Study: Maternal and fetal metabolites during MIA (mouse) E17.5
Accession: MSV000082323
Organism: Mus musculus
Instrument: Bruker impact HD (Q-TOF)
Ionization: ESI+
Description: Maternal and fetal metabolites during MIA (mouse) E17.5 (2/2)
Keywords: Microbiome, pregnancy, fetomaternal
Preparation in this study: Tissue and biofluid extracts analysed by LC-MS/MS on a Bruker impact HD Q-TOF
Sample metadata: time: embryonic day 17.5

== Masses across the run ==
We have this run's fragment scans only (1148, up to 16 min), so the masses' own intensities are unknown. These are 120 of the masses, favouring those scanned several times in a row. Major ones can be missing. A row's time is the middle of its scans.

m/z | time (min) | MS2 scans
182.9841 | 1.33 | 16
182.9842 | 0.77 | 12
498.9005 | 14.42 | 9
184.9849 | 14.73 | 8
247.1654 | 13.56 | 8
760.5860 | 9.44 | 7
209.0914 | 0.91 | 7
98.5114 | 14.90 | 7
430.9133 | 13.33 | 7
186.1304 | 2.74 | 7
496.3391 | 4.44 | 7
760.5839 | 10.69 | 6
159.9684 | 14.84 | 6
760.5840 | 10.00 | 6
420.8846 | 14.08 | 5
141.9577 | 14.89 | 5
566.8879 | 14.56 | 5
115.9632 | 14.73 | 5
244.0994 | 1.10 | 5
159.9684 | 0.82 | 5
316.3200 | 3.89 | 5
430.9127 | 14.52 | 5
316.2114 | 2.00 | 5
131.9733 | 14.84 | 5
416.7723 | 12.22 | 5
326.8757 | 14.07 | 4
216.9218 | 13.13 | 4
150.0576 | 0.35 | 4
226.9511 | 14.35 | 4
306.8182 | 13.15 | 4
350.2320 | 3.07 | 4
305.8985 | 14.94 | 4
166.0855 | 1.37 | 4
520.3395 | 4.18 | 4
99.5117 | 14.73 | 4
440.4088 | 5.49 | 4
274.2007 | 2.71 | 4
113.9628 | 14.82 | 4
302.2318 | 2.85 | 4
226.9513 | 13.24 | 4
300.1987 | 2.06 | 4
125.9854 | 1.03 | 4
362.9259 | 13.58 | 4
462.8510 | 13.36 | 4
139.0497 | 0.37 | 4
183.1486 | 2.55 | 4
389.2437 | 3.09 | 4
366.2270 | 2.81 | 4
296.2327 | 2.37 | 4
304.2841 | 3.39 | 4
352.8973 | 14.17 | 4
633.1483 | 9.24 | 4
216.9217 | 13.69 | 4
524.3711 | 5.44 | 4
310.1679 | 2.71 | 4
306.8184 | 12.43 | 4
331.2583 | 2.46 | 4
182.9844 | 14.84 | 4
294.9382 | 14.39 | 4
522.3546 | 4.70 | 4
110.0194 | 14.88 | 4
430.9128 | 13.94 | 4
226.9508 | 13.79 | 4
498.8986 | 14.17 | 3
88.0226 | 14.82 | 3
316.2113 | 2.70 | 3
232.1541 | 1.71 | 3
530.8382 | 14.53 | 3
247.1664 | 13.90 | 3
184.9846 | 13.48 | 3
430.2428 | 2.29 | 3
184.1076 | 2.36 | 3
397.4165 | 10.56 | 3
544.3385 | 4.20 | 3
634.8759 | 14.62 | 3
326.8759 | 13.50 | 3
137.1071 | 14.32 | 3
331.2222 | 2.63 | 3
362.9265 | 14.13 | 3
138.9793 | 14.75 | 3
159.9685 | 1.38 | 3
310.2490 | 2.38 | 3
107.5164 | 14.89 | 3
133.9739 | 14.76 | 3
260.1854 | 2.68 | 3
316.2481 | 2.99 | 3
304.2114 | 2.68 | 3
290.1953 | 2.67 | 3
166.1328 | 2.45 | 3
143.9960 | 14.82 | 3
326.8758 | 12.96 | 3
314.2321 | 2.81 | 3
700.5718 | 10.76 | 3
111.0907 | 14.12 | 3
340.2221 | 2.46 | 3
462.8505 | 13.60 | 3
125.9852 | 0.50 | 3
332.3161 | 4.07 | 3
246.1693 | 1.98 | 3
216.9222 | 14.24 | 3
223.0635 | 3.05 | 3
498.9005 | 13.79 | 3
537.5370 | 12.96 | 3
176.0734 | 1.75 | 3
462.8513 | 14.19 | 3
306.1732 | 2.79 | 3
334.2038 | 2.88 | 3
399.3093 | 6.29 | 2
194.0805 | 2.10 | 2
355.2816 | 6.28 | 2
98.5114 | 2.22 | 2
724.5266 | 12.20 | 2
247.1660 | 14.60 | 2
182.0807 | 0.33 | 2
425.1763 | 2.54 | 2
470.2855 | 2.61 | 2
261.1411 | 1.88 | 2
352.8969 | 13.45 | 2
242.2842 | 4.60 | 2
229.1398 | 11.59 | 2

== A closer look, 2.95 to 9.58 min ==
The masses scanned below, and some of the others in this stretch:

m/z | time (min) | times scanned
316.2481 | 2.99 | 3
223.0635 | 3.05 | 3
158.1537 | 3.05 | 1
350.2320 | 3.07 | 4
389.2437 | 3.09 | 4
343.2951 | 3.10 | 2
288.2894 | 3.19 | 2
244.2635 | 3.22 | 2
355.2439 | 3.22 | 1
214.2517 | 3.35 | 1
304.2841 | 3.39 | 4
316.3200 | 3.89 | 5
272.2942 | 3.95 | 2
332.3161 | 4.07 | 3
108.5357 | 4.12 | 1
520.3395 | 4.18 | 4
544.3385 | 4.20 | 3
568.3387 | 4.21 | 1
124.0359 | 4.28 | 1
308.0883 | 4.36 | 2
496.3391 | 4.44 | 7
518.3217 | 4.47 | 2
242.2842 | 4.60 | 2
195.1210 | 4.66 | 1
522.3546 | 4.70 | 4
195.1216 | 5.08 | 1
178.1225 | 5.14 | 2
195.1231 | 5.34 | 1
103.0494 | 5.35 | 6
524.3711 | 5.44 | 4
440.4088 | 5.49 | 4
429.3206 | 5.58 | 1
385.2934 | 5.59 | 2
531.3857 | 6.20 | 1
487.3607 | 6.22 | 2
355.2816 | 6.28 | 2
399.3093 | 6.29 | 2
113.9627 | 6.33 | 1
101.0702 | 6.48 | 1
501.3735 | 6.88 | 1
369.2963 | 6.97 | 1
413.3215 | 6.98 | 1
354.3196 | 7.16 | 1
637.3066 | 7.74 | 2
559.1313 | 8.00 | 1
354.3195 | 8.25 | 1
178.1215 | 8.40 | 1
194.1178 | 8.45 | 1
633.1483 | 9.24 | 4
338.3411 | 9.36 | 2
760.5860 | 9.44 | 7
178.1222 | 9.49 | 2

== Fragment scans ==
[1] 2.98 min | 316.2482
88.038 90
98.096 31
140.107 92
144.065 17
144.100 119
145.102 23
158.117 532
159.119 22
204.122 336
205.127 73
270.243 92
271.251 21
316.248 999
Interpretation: Ion formula C17H34NO4+; adduct and structure open. Confidence 1.00. Likely class: Carboxylic acids and derivatives.
Assigned peaks: 316.248 C17H34NO4+ (precursor); 270.243 C16H32NO2+ loss of CH2O2; 204.122 C9H18NO4+; 158.117 C8H16NO2+; 140.107 C8H14NO+; 98.096 C6H12N+; 88.038 C3H6NO2+

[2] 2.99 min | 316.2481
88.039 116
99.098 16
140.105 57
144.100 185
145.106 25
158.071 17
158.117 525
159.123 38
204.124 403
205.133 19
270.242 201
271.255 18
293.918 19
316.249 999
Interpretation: Ion formula C17H34NO4+; adduct and structure open. Confidence 1.00. Likely class: Carboxylic acids and derivatives.
Assigned peaks: 316.249 C17H34NO4+ (precursor); 270.242 C16H32NO2+ loss of CH2O2; 204.124 C9H18NO4+; 158.117 C8H16NO2+; 88.039 C3H6NO2+

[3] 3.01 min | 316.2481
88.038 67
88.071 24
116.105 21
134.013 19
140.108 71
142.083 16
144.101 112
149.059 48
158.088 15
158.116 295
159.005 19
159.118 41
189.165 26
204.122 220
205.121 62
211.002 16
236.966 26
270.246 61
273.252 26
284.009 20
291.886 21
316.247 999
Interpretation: Ion formula C17H34NO4+; adduct and structure open. Confidence 1.00. Likely class: Carboxylic acids and derivatives.
Assigned peaks: 316.247 C17H34NO4+ (precursor); 204.122 C9H18NO4+; 189.165 C14H21+; 158.116 C8H16NO2+; 149.059 C9H9O2+; 144.101 C7H14NO2+; 140.108 C8H14NO+; 88.038 C3H6NO2+

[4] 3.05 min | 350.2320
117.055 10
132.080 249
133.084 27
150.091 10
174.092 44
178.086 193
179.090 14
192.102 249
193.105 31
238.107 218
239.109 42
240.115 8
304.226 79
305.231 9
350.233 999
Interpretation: Likely formula C20H31NO4 ([M+H]+, ion C20H32NO4+). Confidence 0.98. Likely class: Carboxylic acids and derivatives.
Ranked candidates for C20H31NO4 [M+H]+: CCCCC(CC)COC(=O)CCNC(Cc1ccccc1)C(=O)O (in silico) 0.16; other 0.84
Assigned peaks: 350.233 C20H32NO4+ (precursor); 304.226 C19H30NO2+ loss of CH2O2; 238.107 C12H16NO4+; 192.102 C11H14NO2+; 178.086 C10H12NO2+; 174.092 C11H12NO+; 132.080 C9H10N+; 117.055 C5H9O3+

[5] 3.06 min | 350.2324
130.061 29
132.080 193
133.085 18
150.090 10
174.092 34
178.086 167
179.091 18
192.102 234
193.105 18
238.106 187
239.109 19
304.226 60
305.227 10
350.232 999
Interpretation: Likely formula C20H31NO4 ([M+H]+, ion C20H32NO4+). Confidence 0.98. Likely class: Carboxylic acids and derivatives.
Ranked candidates for C20H31NO4 [M+H]+: CCCCC(CC)COC(=O)CCNC(Cc1ccccc1)C(=O)O (in silico) 0.16; other 0.84
Assigned peaks: 304.226 C19H30NO2+ loss of CH2O2; 238.106 C12H16NO4+; 192.102 C11H14NO2+; 178.086 C10H12NO2+; 174.092 C11H12NO+; 150.090 C9H12NO+; 132.080 C9H10N+

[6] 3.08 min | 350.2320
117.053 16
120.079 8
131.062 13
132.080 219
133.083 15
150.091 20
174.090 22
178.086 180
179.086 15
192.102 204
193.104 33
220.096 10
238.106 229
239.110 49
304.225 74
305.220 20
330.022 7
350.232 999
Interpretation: Likely formula C20H31NO4 ([M+H]+, ion C20H32NO4+). Confidence 0.96. Likely class: Carboxylic acids and derivatives.
Ranked candidates for C20H31NO4 [M+H]+: CCCCC(CC)COC(=O)CCNC(Cc1ccccc1)C(=O)O (in silico) 0.16; other 0.84
Assigned peaks: 350.232 C20H32NO4+ (precursor); 304.225 C19H30NO2+ loss of CH2O2; 238.106 C12H16NO4+; 220.096 C12H14NO3+; 192.102 C11H14NO2+; 179.086 C14H11+; 178.086 C10H12NO2+; 174.090 C11H12NO+; 150.091 C9H12NO+; 132.080 C9H10N+

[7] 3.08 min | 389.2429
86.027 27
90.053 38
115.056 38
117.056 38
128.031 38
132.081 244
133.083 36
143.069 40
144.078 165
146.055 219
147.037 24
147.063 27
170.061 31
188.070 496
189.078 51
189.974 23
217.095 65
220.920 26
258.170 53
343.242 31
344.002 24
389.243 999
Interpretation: Likely formula C22H32N2O4 ([M+H]+, ion C22H33N2O4+). Confidence 0.94. Likely class: Carboxylic acids and derivatives.
Ranked candidates for C22H32N2O4 [M+H]+: CCCCCCCCOC(=O)CCNC(Cc1c[nH]c2ccccc12)C(=O)O (in silico) 0.09; CCCCC(CC)COC(=O)CCNC(Cc1c[nH]c2ccccc12)C(=O)O (in silico) 0.08; other 0.83
Assigned peaks: 389.243 C22H33N2O4+ (precursor); 258.170 C13H24NO4+; 217.095 C12H13N2O2+; 188.070 C11H10NO2+; 170.061 C11H8NO+; 143.069 C7H11O3+; 132.081 C9H10N+

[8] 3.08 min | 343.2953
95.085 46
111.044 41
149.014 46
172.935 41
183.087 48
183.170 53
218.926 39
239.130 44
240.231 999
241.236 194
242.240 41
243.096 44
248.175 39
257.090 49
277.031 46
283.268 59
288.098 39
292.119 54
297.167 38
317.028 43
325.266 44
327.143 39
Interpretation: Ion formula C19H39N2O3+; adduct and structure open. Confidence 0.99. Likely class: Carboxylic acids and derivatives.
Assigned peaks: 240.231 C15H30NO+; 111.044 C6H7O2+; 95.085 C7H11+

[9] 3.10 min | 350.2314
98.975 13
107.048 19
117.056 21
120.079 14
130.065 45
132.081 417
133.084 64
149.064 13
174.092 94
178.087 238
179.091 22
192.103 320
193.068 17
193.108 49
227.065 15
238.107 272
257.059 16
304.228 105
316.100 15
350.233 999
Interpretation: Likely formula C20H31NO4 ([M+H]+, ion C20H32NO4+). Confidence 0.96. Likely class: Carboxylic acids and derivatives.
Ranked candidates for C20H31NO4 [M+H]+: CCCCC(CC)COC(=O)CCNC(Cc1ccccc1)C(=O)O (in silico) 0.16; other 0.84
Assigned peaks: 350.233 C20H32NO4+ (precursor); 304.228 C19H30NO2+ loss of CH2O2; 238.107 C12H16NO4+; 192.103 C11H14NO2+; 178.087 C10H12NO2+; 174.092 C11H12NO+; 132.081 C9H10N+; 130.065 C9H8N+; 117.056 C5H9O3+; 107.048 C7H7O+

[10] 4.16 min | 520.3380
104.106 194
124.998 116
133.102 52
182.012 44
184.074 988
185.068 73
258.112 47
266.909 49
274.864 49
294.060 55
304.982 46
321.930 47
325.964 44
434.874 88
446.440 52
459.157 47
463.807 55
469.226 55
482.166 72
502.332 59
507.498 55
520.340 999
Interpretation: [M+H]+ of LPC 18:2, C26H50NO7P (rule-based lipid annotation).
Assigned peaks: 520.340 C26H51NO7P+ (precursor); 502.332 C26H49NO6P+ loss of H2O; 184.074 C5H15NO4P+; 133.102 C10H13+; 104.106 C5H14NO+

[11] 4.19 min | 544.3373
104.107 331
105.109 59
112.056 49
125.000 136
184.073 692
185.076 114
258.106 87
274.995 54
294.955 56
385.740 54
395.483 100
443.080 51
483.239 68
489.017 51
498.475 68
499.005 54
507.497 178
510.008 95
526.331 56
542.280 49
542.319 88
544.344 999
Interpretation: Lipid: LPC 20:4 (C28H50NO7P, [M+H]+). Double-bond position and branching are not determined.
Assigned peaks: 544.344 C28H51NO7P+ (precursor); 526.331 C28H49NO6P+ loss of H2O; 184.073 C5H15NO4P+; 125.000 C2H6O4P+; 104.107 C5H14NO+

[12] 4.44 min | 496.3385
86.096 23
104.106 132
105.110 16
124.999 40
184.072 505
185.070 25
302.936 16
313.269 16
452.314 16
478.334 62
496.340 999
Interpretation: lysophosphatidylcholine; LPC 16:0; C24H50NO7P; [M+H]+.
Assigned peaks: 496.340 C24H51NO7P+ (precursor); 124.999 C2H6O4P+; 104.106 C5H14NO+; 86.096 C5H12N+

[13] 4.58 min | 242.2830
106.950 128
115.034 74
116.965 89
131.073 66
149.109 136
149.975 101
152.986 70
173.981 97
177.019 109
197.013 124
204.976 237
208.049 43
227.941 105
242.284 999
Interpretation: Tentative composition C16H36N+. This scan alone may not settle the call.

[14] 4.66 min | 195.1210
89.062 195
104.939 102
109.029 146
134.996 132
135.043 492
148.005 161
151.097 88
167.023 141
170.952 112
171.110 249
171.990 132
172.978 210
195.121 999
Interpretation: Tentative composition C11H16NO2+. What was isolated is the M+1 isotope of that ion.

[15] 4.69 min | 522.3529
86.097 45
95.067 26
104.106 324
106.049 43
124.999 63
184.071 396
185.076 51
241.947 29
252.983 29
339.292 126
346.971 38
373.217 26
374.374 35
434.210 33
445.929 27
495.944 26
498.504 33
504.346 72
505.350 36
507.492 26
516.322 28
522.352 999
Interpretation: Ion formula C26H53NO7P+; adduct and structure open. Confidence 0.96. Likely class: Glycerophospholipids.
Assigned peaks: 522.352 C26H53NO7P+ (precursor); 504.346 C26H51NO6P+ loss of H2O; 124.999 C2H6O4P+; 106.049 C3H8NO3+; 104.106 C5H14NO+; 86.097 C5H12N+

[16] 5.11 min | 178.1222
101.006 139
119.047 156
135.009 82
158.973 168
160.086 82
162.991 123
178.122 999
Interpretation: Ion formula C11H16NO+; adduct and structure open. This scan alone may not settle the call.

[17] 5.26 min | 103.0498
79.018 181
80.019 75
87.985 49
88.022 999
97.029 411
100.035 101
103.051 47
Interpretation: Tentative composition C3H7N2O2+. This scan alone may not settle the call. Some main peaks are unassigned, so the spectrum may be mixed.

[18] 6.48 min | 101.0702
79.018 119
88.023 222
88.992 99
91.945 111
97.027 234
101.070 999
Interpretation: Tentative composition C4H9N2O+. This scan alone may not settle the call.

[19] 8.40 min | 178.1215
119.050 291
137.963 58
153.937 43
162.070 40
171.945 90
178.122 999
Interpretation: Ion formula C11H16NO+; adduct and structure open. This scan alone may not settle the call. Confidence 0.91.
Assigned peaks: 178.122 C11H16NO+ (precursor); 119.050 C8H7O+ loss of C3H9N

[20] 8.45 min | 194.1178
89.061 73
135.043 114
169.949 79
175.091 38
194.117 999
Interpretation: Ion formula C11H16NO2+; adduct and structure open. Confidence 0.97.
Assigned peaks: 194.117 C11H16NO2+ (precursor); 135.043 C8H7O2+ loss of C3H9N

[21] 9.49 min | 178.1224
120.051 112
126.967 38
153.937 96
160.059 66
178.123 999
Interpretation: Tentative composition C11H16NO+.

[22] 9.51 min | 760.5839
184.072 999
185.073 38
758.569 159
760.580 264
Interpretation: Probably PC 34:1, C42H82NO8P, as [M+H]+. This scan alone may not settle the call. Confidence 0.88.
Assigned peaks: 760.580 C42H83NO8P+ (precursor); 184.072 C5H15NO4P+

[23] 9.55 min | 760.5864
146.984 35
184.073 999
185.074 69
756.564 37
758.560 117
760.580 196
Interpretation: Probably PC 34:1, C42H82NO8P, as [M+H]+. This scan alone may not settle the call. Confidence 0.88.
Assigned peaks: 760.580 C42H83NO8P+ (precursor); 184.073 C5H15NO4P+

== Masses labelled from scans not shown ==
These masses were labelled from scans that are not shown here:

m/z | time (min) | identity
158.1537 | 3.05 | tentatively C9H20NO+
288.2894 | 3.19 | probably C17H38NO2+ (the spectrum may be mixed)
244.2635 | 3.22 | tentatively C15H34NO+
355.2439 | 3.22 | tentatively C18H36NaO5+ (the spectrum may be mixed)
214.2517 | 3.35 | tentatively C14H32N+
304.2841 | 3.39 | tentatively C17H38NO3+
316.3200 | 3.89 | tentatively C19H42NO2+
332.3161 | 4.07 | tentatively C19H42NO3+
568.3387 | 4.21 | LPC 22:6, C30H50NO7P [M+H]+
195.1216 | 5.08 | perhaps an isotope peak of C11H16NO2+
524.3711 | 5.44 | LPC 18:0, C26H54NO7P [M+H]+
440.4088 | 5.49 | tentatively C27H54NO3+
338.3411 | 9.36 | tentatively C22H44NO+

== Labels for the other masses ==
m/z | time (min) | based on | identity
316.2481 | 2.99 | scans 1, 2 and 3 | C17H34NO4+
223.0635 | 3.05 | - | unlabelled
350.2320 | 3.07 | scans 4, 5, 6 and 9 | probably C20H31NO4 [M+H]+
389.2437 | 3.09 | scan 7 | probably C22H32N2O4 [M+H]+
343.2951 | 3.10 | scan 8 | C19H39N2O3+
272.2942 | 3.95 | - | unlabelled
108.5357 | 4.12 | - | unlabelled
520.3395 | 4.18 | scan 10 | LPC 18:2, C26H50NO7P [M+H]+
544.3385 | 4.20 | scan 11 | LPC 20:4, C28H50NO7P [M+H]+
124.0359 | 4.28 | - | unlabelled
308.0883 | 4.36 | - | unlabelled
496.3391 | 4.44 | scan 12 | LPC 16:0, C24H50NO7P [M+H]+
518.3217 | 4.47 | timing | probably [M+Na]+ of the molecule that gives 496.3391 (LPC 16:0)
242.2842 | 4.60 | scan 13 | tentatively C16H36N+
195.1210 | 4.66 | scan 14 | perhaps an isotope peak of C11H16NO2+
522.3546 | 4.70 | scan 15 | C26H53NO7P+
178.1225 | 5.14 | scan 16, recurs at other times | probably C11H16NO+ (perhaps background, or a peak's tail)
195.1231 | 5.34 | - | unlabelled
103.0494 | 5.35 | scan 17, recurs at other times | tentatively C3H7N2O2+ (the spectrum may be mixed) (perhaps background, or a peak's tail)
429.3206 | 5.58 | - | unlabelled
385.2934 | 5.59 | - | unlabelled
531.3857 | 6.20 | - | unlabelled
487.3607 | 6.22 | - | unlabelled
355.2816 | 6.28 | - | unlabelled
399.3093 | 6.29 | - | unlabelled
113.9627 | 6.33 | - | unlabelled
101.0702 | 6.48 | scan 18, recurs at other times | tentatively C4H9N2O+ (perhaps background, or a peak's tail)
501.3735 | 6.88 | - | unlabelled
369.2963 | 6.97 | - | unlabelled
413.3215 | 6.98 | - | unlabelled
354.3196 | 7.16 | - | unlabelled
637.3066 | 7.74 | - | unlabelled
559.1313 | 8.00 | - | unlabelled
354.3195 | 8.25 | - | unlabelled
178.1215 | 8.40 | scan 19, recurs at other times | probably C11H16NO+ (perhaps background, or a peak's tail)
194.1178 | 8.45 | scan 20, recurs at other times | C11H16NO2+ (perhaps background, or a peak's tail)
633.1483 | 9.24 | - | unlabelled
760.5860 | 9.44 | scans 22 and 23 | likely PC 34:1, C42H82NO8P [M+H]+
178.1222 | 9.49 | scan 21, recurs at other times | tentatively C11H16NO+ (perhaps background, or a peak's tail)

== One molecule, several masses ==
- At 4.44 min, 2 masses probably come from one molecule, LPC 16:0 (C24H50NO7P): 496.3391 [M+H]+ and 518.3217 [M+Na]+.